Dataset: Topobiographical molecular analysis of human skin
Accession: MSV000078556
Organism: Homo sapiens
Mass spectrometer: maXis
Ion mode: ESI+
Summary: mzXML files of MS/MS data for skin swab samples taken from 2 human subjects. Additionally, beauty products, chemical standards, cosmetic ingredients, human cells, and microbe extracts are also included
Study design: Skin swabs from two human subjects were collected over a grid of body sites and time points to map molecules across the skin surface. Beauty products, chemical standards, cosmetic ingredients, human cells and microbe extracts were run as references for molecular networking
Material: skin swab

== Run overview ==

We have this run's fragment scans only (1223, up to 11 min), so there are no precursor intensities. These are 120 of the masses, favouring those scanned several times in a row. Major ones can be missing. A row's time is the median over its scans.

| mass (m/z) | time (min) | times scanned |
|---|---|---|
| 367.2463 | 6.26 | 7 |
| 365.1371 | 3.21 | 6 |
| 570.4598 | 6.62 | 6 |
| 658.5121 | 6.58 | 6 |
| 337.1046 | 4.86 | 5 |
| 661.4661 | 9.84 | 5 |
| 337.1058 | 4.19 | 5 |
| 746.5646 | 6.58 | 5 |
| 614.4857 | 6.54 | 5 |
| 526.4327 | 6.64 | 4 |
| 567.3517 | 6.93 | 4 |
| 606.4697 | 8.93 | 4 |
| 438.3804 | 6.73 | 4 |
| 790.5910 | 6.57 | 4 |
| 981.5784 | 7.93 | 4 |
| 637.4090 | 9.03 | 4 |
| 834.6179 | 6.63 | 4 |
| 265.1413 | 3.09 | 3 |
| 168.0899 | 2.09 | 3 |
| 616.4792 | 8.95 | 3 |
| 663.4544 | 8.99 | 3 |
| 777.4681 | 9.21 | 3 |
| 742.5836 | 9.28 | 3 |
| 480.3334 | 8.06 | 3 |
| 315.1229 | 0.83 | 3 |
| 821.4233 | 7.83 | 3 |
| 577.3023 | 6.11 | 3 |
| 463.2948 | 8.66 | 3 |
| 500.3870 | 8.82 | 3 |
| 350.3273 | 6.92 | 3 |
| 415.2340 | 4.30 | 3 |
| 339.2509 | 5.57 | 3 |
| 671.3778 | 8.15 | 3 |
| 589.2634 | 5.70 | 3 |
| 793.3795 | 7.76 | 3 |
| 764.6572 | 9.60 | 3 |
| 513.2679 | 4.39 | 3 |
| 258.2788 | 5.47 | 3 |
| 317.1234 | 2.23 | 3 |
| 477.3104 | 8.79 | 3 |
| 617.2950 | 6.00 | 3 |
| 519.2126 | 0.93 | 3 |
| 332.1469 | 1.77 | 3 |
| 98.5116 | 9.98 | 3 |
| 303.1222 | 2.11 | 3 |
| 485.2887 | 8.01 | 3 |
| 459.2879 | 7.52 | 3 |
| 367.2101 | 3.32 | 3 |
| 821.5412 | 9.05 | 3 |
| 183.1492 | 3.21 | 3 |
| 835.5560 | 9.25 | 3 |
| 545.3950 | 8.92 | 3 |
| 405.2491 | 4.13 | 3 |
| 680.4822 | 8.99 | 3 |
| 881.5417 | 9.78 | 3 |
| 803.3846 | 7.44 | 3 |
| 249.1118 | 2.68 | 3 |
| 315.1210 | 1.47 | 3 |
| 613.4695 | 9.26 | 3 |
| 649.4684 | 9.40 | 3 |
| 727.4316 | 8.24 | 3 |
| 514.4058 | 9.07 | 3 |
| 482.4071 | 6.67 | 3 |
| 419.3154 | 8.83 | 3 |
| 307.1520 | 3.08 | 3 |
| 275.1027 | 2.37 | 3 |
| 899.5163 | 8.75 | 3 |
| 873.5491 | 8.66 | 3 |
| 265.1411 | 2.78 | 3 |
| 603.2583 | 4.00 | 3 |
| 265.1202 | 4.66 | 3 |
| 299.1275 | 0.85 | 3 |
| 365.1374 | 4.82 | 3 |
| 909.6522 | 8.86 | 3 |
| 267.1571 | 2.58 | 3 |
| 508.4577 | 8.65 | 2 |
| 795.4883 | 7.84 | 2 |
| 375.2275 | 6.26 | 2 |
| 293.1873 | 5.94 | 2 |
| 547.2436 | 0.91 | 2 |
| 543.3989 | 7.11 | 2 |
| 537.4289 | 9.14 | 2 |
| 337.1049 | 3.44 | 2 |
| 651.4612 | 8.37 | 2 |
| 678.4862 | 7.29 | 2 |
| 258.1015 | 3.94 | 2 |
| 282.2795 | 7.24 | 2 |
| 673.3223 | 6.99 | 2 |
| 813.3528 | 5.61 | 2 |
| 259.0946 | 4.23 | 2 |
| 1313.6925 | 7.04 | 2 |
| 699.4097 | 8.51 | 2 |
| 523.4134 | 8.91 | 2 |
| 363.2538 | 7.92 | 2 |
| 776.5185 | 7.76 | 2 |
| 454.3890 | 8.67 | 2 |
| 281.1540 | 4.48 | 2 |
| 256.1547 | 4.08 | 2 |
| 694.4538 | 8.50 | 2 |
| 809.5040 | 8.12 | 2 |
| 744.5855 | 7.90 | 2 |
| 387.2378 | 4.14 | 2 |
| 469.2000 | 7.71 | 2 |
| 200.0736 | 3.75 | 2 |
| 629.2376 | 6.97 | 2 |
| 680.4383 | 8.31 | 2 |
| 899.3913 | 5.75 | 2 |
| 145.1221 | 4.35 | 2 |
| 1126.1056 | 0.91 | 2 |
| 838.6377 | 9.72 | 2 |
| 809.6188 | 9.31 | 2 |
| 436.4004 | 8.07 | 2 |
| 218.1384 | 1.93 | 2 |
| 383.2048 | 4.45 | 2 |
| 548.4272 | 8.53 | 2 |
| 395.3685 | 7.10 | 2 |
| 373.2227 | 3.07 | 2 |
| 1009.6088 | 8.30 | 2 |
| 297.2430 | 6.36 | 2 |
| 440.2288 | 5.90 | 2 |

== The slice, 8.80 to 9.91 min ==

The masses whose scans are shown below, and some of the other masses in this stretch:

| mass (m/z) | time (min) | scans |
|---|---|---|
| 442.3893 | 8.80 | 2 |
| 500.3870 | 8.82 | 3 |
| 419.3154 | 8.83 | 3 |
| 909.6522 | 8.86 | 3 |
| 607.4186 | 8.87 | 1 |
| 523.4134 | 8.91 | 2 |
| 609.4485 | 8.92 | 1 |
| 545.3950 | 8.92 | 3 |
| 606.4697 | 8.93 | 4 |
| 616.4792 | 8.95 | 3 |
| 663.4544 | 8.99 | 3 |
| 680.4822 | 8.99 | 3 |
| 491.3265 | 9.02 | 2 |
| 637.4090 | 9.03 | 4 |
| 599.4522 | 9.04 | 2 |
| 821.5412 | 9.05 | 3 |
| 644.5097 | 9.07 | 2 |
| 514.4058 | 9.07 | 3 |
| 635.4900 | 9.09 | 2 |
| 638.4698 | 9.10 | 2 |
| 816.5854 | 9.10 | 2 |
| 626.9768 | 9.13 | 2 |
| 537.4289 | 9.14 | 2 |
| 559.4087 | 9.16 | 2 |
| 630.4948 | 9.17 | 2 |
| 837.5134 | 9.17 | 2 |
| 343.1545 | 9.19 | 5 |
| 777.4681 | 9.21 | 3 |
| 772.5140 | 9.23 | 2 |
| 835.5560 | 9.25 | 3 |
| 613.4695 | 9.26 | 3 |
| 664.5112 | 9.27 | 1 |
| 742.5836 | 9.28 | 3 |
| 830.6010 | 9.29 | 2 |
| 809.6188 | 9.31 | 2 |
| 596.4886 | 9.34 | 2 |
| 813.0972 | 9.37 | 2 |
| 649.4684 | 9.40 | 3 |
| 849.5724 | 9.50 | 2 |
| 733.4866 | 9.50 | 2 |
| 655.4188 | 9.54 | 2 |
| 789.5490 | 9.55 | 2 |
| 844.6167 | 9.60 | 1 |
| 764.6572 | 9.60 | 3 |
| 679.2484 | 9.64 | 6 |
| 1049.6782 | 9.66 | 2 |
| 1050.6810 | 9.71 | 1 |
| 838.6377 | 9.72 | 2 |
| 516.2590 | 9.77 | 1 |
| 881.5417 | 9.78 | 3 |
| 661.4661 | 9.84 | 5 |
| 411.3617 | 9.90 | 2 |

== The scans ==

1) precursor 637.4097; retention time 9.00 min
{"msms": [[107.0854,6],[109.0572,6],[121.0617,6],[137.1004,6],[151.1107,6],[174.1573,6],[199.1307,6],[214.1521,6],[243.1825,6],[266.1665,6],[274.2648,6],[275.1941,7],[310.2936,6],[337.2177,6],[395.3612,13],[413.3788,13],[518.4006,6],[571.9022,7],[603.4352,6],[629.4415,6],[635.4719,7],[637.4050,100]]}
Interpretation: Ion formula probably C34H62KO8+. Another ion of the same compound would help confirm this.

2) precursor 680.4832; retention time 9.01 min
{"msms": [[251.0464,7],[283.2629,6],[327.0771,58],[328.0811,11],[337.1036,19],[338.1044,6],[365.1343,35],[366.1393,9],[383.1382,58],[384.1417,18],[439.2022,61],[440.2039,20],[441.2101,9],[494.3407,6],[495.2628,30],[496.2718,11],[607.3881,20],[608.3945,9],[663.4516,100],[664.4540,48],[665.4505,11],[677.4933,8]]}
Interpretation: Likely Tris(2,4-di-tert-butylphenyl)phosphate, CC(C)(C)c1ccc(OP(=O)(Oc2ccc(C(C)(C)C)cc2C(C)(C)C)Oc2ccc(C(C)(C)C)cc2C(C)(C)C)c(C(C)(C)C)c1 (C42H63O4P, [M+NH4]+).
Peak assignments: 383.1382 C22H24O4P+; 439.2022 C26H32O4P+; 494.3407 C28H49NO4P+; 495.2628 C30H40O4P+; 607.3881 C38H56O4P+; 663.4516 C42H64O4P+
Ranked candidates for C42H63O4P [M+NH4]+: Tris(2,4-di-tert-butylphenyl)phosphate, CC(C)(C)c1ccc(OP(=O)(Oc2ccc(C(C)(C)C)cc2C(C)(C)C)Oc2ccc(C(C)(C)C)cc2C(C)(C)C)c(C(C)(C)C)c1 83%; something else 17%

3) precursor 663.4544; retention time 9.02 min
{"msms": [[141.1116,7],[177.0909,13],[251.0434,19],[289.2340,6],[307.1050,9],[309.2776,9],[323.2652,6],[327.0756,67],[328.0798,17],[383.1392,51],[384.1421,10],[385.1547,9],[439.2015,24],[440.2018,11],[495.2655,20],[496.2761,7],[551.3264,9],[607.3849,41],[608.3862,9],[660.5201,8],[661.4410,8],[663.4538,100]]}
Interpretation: Appears at about the same time as scan 2, and together they fit one molecule, C42H63O4P, as [M+NH4]+ there and [M+H]+ here. Likely Tris(2,4-di-tert-butylphenyl)phosphate, CC(C)(C)c1ccc(OP(=O)(Oc2ccc(C(C)(C)C)cc2C(C)(C)C)Oc2ccc(C(C)(C)C)cc2C(C)(C)C)c(C(C)(C)C)c1 (C42H63O4P, [M+H]+). Likely class: Organic phosphoric acids and derivatives.
Peak assignments: 251.0434 C12H12O4P+; 307.1050 C16H20O4P+; 383.1392 C22H24O4P+; 385.1547 C22H26O4P+; 439.2015 C26H32O4P+; 495.2655 C30H40O4P+; 551.3264 C34H48O4P+; 607.3849 C38H56O4P+; 663.4538 C42H64O4P+ (precursor)
Ranked candidates for C42H63O4P [M+H]+: Tris(2,4-di-tert-butylphenyl)phosphate, CC(C)(C)c1ccc(OP(=O)(Oc2ccc(C(C)(C)C)cc2C(C)(C)C)Oc2ccc(C(C)(C)C)cc2C(C)(C)C)c(C(C)(C)C)c1 71%; something else 29%

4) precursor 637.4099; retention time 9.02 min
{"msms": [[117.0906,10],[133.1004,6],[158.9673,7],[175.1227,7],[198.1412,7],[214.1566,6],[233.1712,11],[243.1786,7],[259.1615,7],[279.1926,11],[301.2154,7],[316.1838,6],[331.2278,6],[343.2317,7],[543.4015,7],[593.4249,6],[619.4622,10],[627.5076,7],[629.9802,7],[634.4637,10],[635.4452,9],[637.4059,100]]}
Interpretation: Ion formula probably C34H62KO8+. Another ion of the same compound would help confirm this.

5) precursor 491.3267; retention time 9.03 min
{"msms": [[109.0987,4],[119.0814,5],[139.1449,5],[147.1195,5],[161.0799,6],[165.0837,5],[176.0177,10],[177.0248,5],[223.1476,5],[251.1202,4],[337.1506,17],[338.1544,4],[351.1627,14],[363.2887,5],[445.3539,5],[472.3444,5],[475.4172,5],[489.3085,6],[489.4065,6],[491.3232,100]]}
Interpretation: Ion formula probably C31H48KO2+. Another ion of the same compound would help confirm this.

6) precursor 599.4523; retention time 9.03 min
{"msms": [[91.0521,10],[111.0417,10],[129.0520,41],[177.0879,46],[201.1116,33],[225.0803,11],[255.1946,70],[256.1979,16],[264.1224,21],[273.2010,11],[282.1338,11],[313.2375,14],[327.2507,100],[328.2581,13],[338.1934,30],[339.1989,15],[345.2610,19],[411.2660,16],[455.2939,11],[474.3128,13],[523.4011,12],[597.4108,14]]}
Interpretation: C34H63O8+; most likely C34H62O8 as [M+H]+. No structure assigned. Likely class: Fatty Acyls.
Peak assignments: 91.0521 C7H7+; 111.0417 C6H7O2+; 129.0520 C6H9O3+; 201.1116 C10H17O4+; 255.1946 C15H27O3+; 313.2375 C18H33O4+; 327.2507 C19H35O4+; 345.2610 C19H37O5+; 455.2939 C25H43O7+; 523.4011 C31H55O6+

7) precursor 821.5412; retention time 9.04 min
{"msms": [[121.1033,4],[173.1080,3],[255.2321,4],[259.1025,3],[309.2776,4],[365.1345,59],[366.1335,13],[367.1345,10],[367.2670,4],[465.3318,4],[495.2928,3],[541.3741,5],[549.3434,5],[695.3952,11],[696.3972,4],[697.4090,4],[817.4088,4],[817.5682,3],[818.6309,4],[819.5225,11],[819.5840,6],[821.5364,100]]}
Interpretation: Ion formula probably C44H78NaO12+. Another ion of the same compound would help confirm this.
Peak assignments: 255.2321 C16H31O2+; 259.1025 C8H19O9+; 367.2670 C18H39O7+; 465.3318 C29H46NaO3+; 549.3434 C31H49O8+; 695.3952 C35H60NaO12+; 821.5364 C44H78NaO12+ (precursor)

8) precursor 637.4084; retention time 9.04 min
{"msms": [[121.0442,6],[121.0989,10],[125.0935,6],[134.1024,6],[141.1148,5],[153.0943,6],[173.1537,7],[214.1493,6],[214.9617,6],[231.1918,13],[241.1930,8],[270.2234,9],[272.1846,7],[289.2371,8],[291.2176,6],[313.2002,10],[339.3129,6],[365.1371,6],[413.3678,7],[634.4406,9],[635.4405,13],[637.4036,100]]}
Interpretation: Appears at about the same time as scan 6, and together they fit one molecule, C34H62O8, as [M+H]+ there and [M+K]+ here. That would make the ion C34H62KO8+.
Peak assignments: 121.0989 C9H13+; 125.0935 C8H13O+; 173.1537 C10H21O2+; 231.1918 C13H27O3+; 241.1930 C18H25+; 289.2371 C16H33O4+; 291.2176 C15H31O5+; 313.2002 C17H29O5+; 365.1371 C17H26KO6+; 637.4036 C34H62KO8+ (precursor)

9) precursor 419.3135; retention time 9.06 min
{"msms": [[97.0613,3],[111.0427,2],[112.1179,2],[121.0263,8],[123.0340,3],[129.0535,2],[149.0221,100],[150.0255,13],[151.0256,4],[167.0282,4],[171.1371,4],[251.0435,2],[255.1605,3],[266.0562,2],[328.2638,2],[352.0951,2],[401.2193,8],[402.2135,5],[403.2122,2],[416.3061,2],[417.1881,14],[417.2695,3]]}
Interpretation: Ion formula probably C26H43O4+. A better scan would help confirm this.
Peak assignments: 121.0263 C7H5O2+; 149.0221 C8H5O3+

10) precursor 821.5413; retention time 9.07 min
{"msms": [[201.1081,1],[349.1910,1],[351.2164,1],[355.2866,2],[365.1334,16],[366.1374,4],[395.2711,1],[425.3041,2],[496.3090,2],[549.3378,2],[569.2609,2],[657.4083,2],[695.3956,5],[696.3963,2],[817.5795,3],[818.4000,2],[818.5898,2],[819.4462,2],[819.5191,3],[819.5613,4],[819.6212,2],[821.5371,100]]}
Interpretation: Ion formula probably C44H78NaO12+. Another ion of the same compound would help confirm this.
Peak assignments: 201.1081 C8H18NaO4+; 657.4083 C33H62NaO11+; 695.3956 C35H60NaO12+; 821.5371 C44H78NaO12+ (precursor)

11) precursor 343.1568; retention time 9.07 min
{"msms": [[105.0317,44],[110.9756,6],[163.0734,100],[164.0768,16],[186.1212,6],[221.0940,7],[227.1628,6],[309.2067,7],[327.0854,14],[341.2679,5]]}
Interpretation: [M+H]+ of C20H22O5; best candidate, uncertain: Di(propylene glycol) dibenzoate, CC(COCC(C)OC(=O)c1ccccc1)OC(=O)c1ccccc1. A better scan would help confirm this.
Peak assignments: 105.0317 C7H5O+; 163.0734 C10H11O2+; 221.0940 C16H13O+
Ranked candidates for C20H22O5 [M+H]+: Di(propylene glycol) dibenzoate, CC(COCC(C)OC(=O)c1ccccc1)OC(=O)c1ccccc1 59%; 2-(2-benzoyloxypropoxy)propyl benzoate, CC(COC(=O)c1ccccc1)OCC(C)OC(=O)c1ccccc1 7%; 3-(3-benzoyloxypropoxy)propyl benzoate, O=C(OCCCOCCCOC(=O)c1ccccc1)c1ccccc1 7%; something else 27%

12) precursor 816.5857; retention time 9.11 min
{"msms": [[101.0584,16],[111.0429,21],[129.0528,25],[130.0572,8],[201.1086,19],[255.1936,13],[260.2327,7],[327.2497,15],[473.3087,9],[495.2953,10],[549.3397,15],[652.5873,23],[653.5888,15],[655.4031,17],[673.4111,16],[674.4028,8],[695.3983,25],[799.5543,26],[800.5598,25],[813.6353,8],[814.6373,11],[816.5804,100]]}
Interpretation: Ion formula probably C44H82NO12+. A better scan would help confirm this.
Peak assignments: 101.0584 C5H9O2+; 111.0429 C6H7O2+; 129.0528 C6H9O3+; 201.1086 C10H17O4+; 255.1936 C15H27O3+; 327.2497 C19H35O4+; 473.3087 C25H45O8+; 652.5873 C40H78NO5+; 673.4111 C35H61O12+; 674.4028 C34H60NO12+; 799.5543 C44H79O12+; 816.5804 C44H82NO12+ (precursor)

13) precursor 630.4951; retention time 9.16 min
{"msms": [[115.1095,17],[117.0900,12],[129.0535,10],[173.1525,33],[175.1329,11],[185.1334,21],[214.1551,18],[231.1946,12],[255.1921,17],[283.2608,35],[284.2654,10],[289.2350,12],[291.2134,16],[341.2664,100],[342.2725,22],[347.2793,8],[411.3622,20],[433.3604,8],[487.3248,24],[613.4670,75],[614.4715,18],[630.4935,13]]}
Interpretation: C35H68NO8+; most likely C35H64O8 as [M+NH4]+. No structure assigned.
Peak assignments: 115.1095 C7H15O+; 117.0900 C6H13O2+; 129.0535 C6H9O3+; 173.1525 C10H21O2+; 175.1329 C9H19O3+; 185.1334 C14H17+; 231.1946 C13H27O3+; 255.1921 C15H27O3+; 283.2608 C18H35O2+; 289.2350 C16H33O4+; 291.2134 C15H31O5+; 341.2664 C20H37O4+; 347.2793 C19H39O5+; 487.3248 C26H47O8+; 613.4670 C35H65O8+; 630.4935 C35H68NO8+ (precursor)

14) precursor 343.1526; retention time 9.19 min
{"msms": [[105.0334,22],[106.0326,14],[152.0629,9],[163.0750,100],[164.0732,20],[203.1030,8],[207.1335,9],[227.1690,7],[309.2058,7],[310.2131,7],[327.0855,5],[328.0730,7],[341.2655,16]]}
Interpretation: [M+H]+ of C20H22O5; best candidate, uncertain: Di(propylene glycol) dibenzoate, CC(COCC(C)OC(=O)c1ccccc1)OC(=O)c1ccccc1. A better scan would help confirm this.
Peak assignments: 105.0334 C7H5O+; 163.0750 C10H11O2+
Ranked candidates for C20H22O5 [M+H]+: Di(propylene glycol) dibenzoate, CC(COCC(C)OC(=O)c1ccccc1)OC(=O)c1ccccc1 62%; 2-(2-benzoyloxypropoxy)propyl benzoate, CC(COC(=O)c1ccccc1)OCC(C)OC(=O)c1ccccc1 8%; 3-(3-benzoyloxypropoxy)propyl benzoate, O=C(OCCCOCCCOC(=O)c1ccccc1)c1ccccc1 8%; something else 22%

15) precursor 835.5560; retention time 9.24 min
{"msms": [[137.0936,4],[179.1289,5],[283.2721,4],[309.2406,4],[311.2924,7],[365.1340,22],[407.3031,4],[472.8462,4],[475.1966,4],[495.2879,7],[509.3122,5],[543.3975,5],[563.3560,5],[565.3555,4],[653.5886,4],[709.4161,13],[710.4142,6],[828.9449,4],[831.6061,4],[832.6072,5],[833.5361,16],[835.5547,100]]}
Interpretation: C45H80NaO12+; most likely C45H80O12 as [M+Na]+. No structure assigned. Another ion of the same compound would help confirm this.
Peak assignments: 179.1289 C8H19O4+; 311.2924 C20H39O2+; 509.3122 C28H45O8+; 709.4161 C36H62NaO12+; 835.5547 C45H80NaO12+ (precursor)

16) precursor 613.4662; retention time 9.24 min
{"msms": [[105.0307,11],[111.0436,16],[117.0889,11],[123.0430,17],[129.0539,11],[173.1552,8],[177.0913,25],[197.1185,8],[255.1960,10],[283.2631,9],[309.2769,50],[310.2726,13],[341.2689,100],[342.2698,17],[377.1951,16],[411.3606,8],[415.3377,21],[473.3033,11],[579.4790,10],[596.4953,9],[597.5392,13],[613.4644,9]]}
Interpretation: Ion formula probably C35H65O8+. Another ion of the same compound would help confirm this.
Peak assignments: 111.0436 C6H7O2+; 117.0889 C6H13O2+; 123.0430 C7H7O2+; 129.0539 C6H9O3+; 177.0913 C11H13O2+; 255.1960 C15H27O3+; 283.2631 C18H35O2+; 309.2769 C20H37O2+; 341.2689 C20H37O4+; 415.3377 C24H47O5+; 473.3033 C25H45O8+; 613.4644 C35H65O8+ (precursor)

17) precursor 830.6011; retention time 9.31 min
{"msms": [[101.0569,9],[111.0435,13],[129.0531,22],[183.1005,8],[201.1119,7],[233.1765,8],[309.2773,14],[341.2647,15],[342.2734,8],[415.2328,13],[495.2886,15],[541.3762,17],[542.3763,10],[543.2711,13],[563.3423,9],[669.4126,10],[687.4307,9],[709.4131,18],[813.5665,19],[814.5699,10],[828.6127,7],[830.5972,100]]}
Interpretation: Elutes with scan 15, and together they fit one molecule, C45H80O12, as [M+Na]+ there and [M+NH4]+ here. That would make the ion C45H84NO12+.
Peak assignments: 111.0435 C6H7O2+; 129.0531 C6H9O3+; 183.1005 C10H15O3+; 201.1119 C10H17O4+; 309.2773 C20H37O2+; 341.2647 C20H37O4+; 415.2328 C21H35O8+; 541.3762 C30H53O8+; 563.3423 C28H51O11+; 687.4307 C36H63O12+; 813.5665 C45H81O12+; 814.5699 C44H80NO12+; 830.5972 C45H84NO12+ (precursor)

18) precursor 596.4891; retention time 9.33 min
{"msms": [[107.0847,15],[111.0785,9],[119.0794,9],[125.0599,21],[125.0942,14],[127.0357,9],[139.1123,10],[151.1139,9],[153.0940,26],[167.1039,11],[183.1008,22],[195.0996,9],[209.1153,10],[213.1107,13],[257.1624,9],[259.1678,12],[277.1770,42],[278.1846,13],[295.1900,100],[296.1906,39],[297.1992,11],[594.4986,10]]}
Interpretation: C35H66NO6+; most likely C35H62O6 as [M+NH4]+. No structure assigned. A better scan would help confirm this.
Peak assignments: 107.0847 C8H11+; 111.0785 C7H11O+; 125.0599 C7H9O2+; 125.0942 C8H13O+; 139.1123 C9H15O+; 167.1039 C10H15O2+; 183.1008 C10H15O3+; 195.0996 C11H15O3+; 209.1153 C12H17O3+; 213.1107 C11H17O4+; 259.1678 C17H23O2+; 277.1770 C17H25O3+; 295.1900 C17H27O4+

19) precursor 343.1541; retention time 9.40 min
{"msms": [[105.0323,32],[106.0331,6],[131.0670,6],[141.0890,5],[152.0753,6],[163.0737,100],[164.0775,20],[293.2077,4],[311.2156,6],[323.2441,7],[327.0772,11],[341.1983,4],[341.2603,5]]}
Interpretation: Tentatively Di(propylene glycol) dibenzoate, CC(COCC(C)OC(=O)c1ccccc1)OC(=O)c1ccccc1 or a related isomer (C20H22O5, [M+H]+). A better scan would help confirm this.
Peak assignments: 105.0323 C7H5O+; 141.0890 C8H13O2+; 163.0737 C10H11O2+
Ranked candidates for C20H22O5 [M+H]+: Di(propylene glycol) dibenzoate, CC(COCC(C)OC(=O)c1ccccc1)OC(=O)c1ccccc1 41%; 3-(3-benzoyloxypropoxy)propyl benzoate, O=C(OCCCOCCCOC(=O)c1ccccc1)c1ccccc1 9%; 2-(2-benzoyloxypropoxy)propyl benzoate, CC(COC(=O)c1ccccc1)OCC(C)OC(=O)c1ccccc1 7%; something else 43%

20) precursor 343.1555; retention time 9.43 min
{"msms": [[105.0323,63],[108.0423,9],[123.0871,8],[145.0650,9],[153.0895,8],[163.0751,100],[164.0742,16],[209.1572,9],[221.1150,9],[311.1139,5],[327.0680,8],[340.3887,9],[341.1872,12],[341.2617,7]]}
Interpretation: Tentatively Di(propylene glycol) dibenzoate, CC(COCC(C)OC(=O)c1ccccc1)OC(=O)c1ccccc1 or a related isomer (C20H22O5, [M+H]+). A better scan would help confirm this.
Peak assignments: 105.0323 C7H5O+; 145.0650 C10H9O+; 153.0895 C9H13O2+; 163.0751 C10H11O2+; 221.1150 C13H17O3+
Ranked candidates for C20H22O5 [M+H]+: Di(propylene glycol) dibenzoate, CC(COCC(C)OC(=O)c1ccccc1)OC(=O)c1ccccc1 44%; 2-(2-benzoyloxypropoxy)propyl benzoate, CC(COC(=O)c1ccccc1)OCC(C)OC(=O)c1ccccc1 8%; 3-(3-benzoyloxypropoxy)propyl benzoate, O=C(OCCCOCCCOC(=O)c1ccccc1)c1ccccc1 7%; 2-(1-benzoyloxypropan-2-yloxy)propyl benzoate, CC(COC(=O)c1ccccc1)OC(C)COC(=O)c1ccccc1 6%; something else 35%

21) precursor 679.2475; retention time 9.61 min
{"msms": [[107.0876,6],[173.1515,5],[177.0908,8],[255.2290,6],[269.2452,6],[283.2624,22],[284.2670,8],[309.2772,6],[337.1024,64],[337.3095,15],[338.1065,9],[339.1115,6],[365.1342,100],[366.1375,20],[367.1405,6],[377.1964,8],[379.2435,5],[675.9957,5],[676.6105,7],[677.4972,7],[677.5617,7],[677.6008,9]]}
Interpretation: Ion formula probably C35H35N8O5S+.
Ranked candidates for C35H34N8O5S [M+H]+: [C-]#[N+]C(=Cc1cc2c(s1)-c1ccc(N(C)CCOC(=O)NCc3ccc(COc4nc(N)nc5nc[nH]c45)cc3)cc1C2(C)C)C(=O)OC 20%; COC(=O)C(C#N)=Cc1cc2c(s1)-c1ccc(N(C)CCOC(=O)NCc3ccc(COc4nc(N)nc5nc[nH]c45)cc3)cc1C2(C)C 6%; something else 74%

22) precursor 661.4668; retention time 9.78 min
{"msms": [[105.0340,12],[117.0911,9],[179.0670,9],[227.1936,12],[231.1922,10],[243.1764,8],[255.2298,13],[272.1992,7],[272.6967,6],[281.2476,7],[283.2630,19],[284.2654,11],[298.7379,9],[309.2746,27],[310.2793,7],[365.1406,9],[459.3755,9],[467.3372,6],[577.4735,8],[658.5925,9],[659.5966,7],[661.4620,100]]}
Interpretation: Ion formula probably C37H66NaO8+. Another ion of the same compound would help confirm this.
Peak assignments: 105.0340 C7H5O+; 117.0911 C6H13O2+; 179.0670 C8H12NaO3+; 231.1922 C13H27O3+; 255.2298 C16H31O2+; 281.2476 C18H33O2+; 283.2630 C18H35O2+; 661.4620 C37H66NaO8+ (precursor)

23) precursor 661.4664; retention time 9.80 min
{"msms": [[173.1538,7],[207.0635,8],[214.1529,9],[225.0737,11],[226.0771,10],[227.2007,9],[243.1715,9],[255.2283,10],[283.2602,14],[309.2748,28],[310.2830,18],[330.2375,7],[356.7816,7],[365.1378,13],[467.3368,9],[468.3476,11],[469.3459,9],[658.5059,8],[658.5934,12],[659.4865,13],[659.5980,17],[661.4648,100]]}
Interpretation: Ion formula probably C37H66NaO8+. Another ion of the same compound would help confirm this.
Peak assignments: 173.1538 C10H21O2+; 227.2007 C14H27O2+; 255.2283 C16H31O2+; 283.2602 C18H35O2+; 661.4648 C37H66NaO8+ (precursor)

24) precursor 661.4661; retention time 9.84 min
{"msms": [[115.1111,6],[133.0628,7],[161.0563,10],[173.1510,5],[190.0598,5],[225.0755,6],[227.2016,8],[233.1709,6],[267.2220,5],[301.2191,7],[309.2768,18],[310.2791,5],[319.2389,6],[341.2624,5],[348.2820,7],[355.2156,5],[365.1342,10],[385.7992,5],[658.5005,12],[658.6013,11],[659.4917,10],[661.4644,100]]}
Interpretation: C37H66NaO8+; most likely C37H66O8 as [M+Na]+. No structure assigned. Another ion of the same compound would help confirm this.
Peak assignments: 115.1111 C7H15O+; 161.0563 C8H10NaO2+; 173.1510 C10H21O2+; 225.0755 C11H13O5+; 227.2016 C14H27O2+; 233.1709 C12H25O4+; 341.2624 C18H38NaO4+; 661.4644 C37H66NaO8+ (precursor)

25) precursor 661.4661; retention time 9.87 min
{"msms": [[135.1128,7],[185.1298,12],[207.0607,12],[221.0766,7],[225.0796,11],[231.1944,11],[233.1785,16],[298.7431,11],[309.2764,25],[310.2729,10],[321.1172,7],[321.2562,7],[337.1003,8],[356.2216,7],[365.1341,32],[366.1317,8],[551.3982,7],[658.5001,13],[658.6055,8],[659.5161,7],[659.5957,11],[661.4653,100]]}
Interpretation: C37H66NaO8+; most likely C37H66O8 as [M+Na]+. No structure assigned. Another ion of the same compound would help confirm this.
Peak assignments: 207.0607 C9H12NaO4+; 221.0766 C10H14NaO4+; 231.1944 C13H27O3+; 661.4653 C37H66NaO8+ (precursor)

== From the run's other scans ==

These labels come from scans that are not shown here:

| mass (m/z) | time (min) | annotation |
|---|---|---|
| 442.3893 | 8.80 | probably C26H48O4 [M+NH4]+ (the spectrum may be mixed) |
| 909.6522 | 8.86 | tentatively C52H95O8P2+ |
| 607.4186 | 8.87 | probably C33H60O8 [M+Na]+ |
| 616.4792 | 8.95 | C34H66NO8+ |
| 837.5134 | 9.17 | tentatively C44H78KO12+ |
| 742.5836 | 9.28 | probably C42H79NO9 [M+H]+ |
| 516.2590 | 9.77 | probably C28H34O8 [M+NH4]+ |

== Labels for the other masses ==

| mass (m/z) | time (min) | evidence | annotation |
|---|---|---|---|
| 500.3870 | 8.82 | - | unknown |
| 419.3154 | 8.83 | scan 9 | tentatively C26H43O4+ |
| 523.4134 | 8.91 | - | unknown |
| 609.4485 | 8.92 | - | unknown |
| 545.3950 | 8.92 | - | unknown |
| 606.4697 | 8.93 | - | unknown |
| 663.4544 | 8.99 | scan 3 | likely Tris(2,4-di-tert-butylphenyl)phosphate, C42H63O4P [M+H]+, usually a lab contaminant |
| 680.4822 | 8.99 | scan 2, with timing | probably [M+NH4]+ of the molecule that gives 663.4544 (likely Tris(2,4-di-tert-butylphenyl)phosphate), usually a lab contaminant |
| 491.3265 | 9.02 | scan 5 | tentatively C31H48KO2+ |
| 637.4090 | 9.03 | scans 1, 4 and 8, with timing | probably [M+K]+ of the molecule that gives 599.4522 (C34H62O8) |
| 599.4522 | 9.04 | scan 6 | probably C34H62O8 [M+H]+ |
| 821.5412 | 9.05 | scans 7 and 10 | tentatively C44H78NaO12+ |
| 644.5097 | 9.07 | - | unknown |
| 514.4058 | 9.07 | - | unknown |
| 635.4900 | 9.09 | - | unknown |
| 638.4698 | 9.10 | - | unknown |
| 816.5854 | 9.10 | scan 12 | tentatively C44H82NO12+ |
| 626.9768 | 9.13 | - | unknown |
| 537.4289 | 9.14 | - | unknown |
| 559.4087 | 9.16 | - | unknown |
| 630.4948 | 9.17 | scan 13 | probably C35H64O8 [M+NH4]+ |
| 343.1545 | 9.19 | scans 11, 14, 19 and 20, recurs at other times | tentatively Di(propylene glycol) dibenzoate, C20H22O5 [M+H]+, usually a lab contaminant (perhaps background, or a peak's tail) |
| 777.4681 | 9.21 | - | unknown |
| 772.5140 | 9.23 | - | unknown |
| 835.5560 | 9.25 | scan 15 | probably C45H80O12 [M+Na]+ |
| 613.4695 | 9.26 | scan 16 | tentatively C35H65O8+ |
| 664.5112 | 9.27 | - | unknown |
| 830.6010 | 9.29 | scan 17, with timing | probably [M+NH4]+ of the molecule that gives 835.5560 (C45H80O12) |
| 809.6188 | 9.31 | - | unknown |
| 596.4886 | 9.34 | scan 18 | probably C35H62O6 [M+NH4]+ |
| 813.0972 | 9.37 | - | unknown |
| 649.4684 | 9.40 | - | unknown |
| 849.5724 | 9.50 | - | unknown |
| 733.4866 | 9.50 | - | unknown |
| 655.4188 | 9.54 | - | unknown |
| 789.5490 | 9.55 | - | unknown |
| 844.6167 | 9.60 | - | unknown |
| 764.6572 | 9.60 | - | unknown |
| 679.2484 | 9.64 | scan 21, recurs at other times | tentatively C35H35N8O5S+ (perhaps background, or a peak's tail) |
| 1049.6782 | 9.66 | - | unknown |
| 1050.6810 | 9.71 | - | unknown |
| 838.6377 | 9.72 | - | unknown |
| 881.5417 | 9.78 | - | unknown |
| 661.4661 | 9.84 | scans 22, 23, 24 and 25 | probably C37H66O8 [M+Na]+ |
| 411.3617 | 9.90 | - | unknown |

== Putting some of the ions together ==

- At 8.99 min, 2 masses probably come from one molecule, likely Tris(2,4-di-tert-butylphenyl)phosphate (C42H63O4P), usually a lab contaminant: 663.4544 [M+H]+ and 680.4822 [M+NH4]+.
- At 9.04 min, 2 masses probably come from one molecule, C34H62O8: 599.4522 [M+H]+ and 637.4090 [M+K]+.
- At 9.25 min, 2 masses probably come from one molecule, C45H80O12: 835.5560 [M+Na]+ and 830.6010 [M+NH4]+.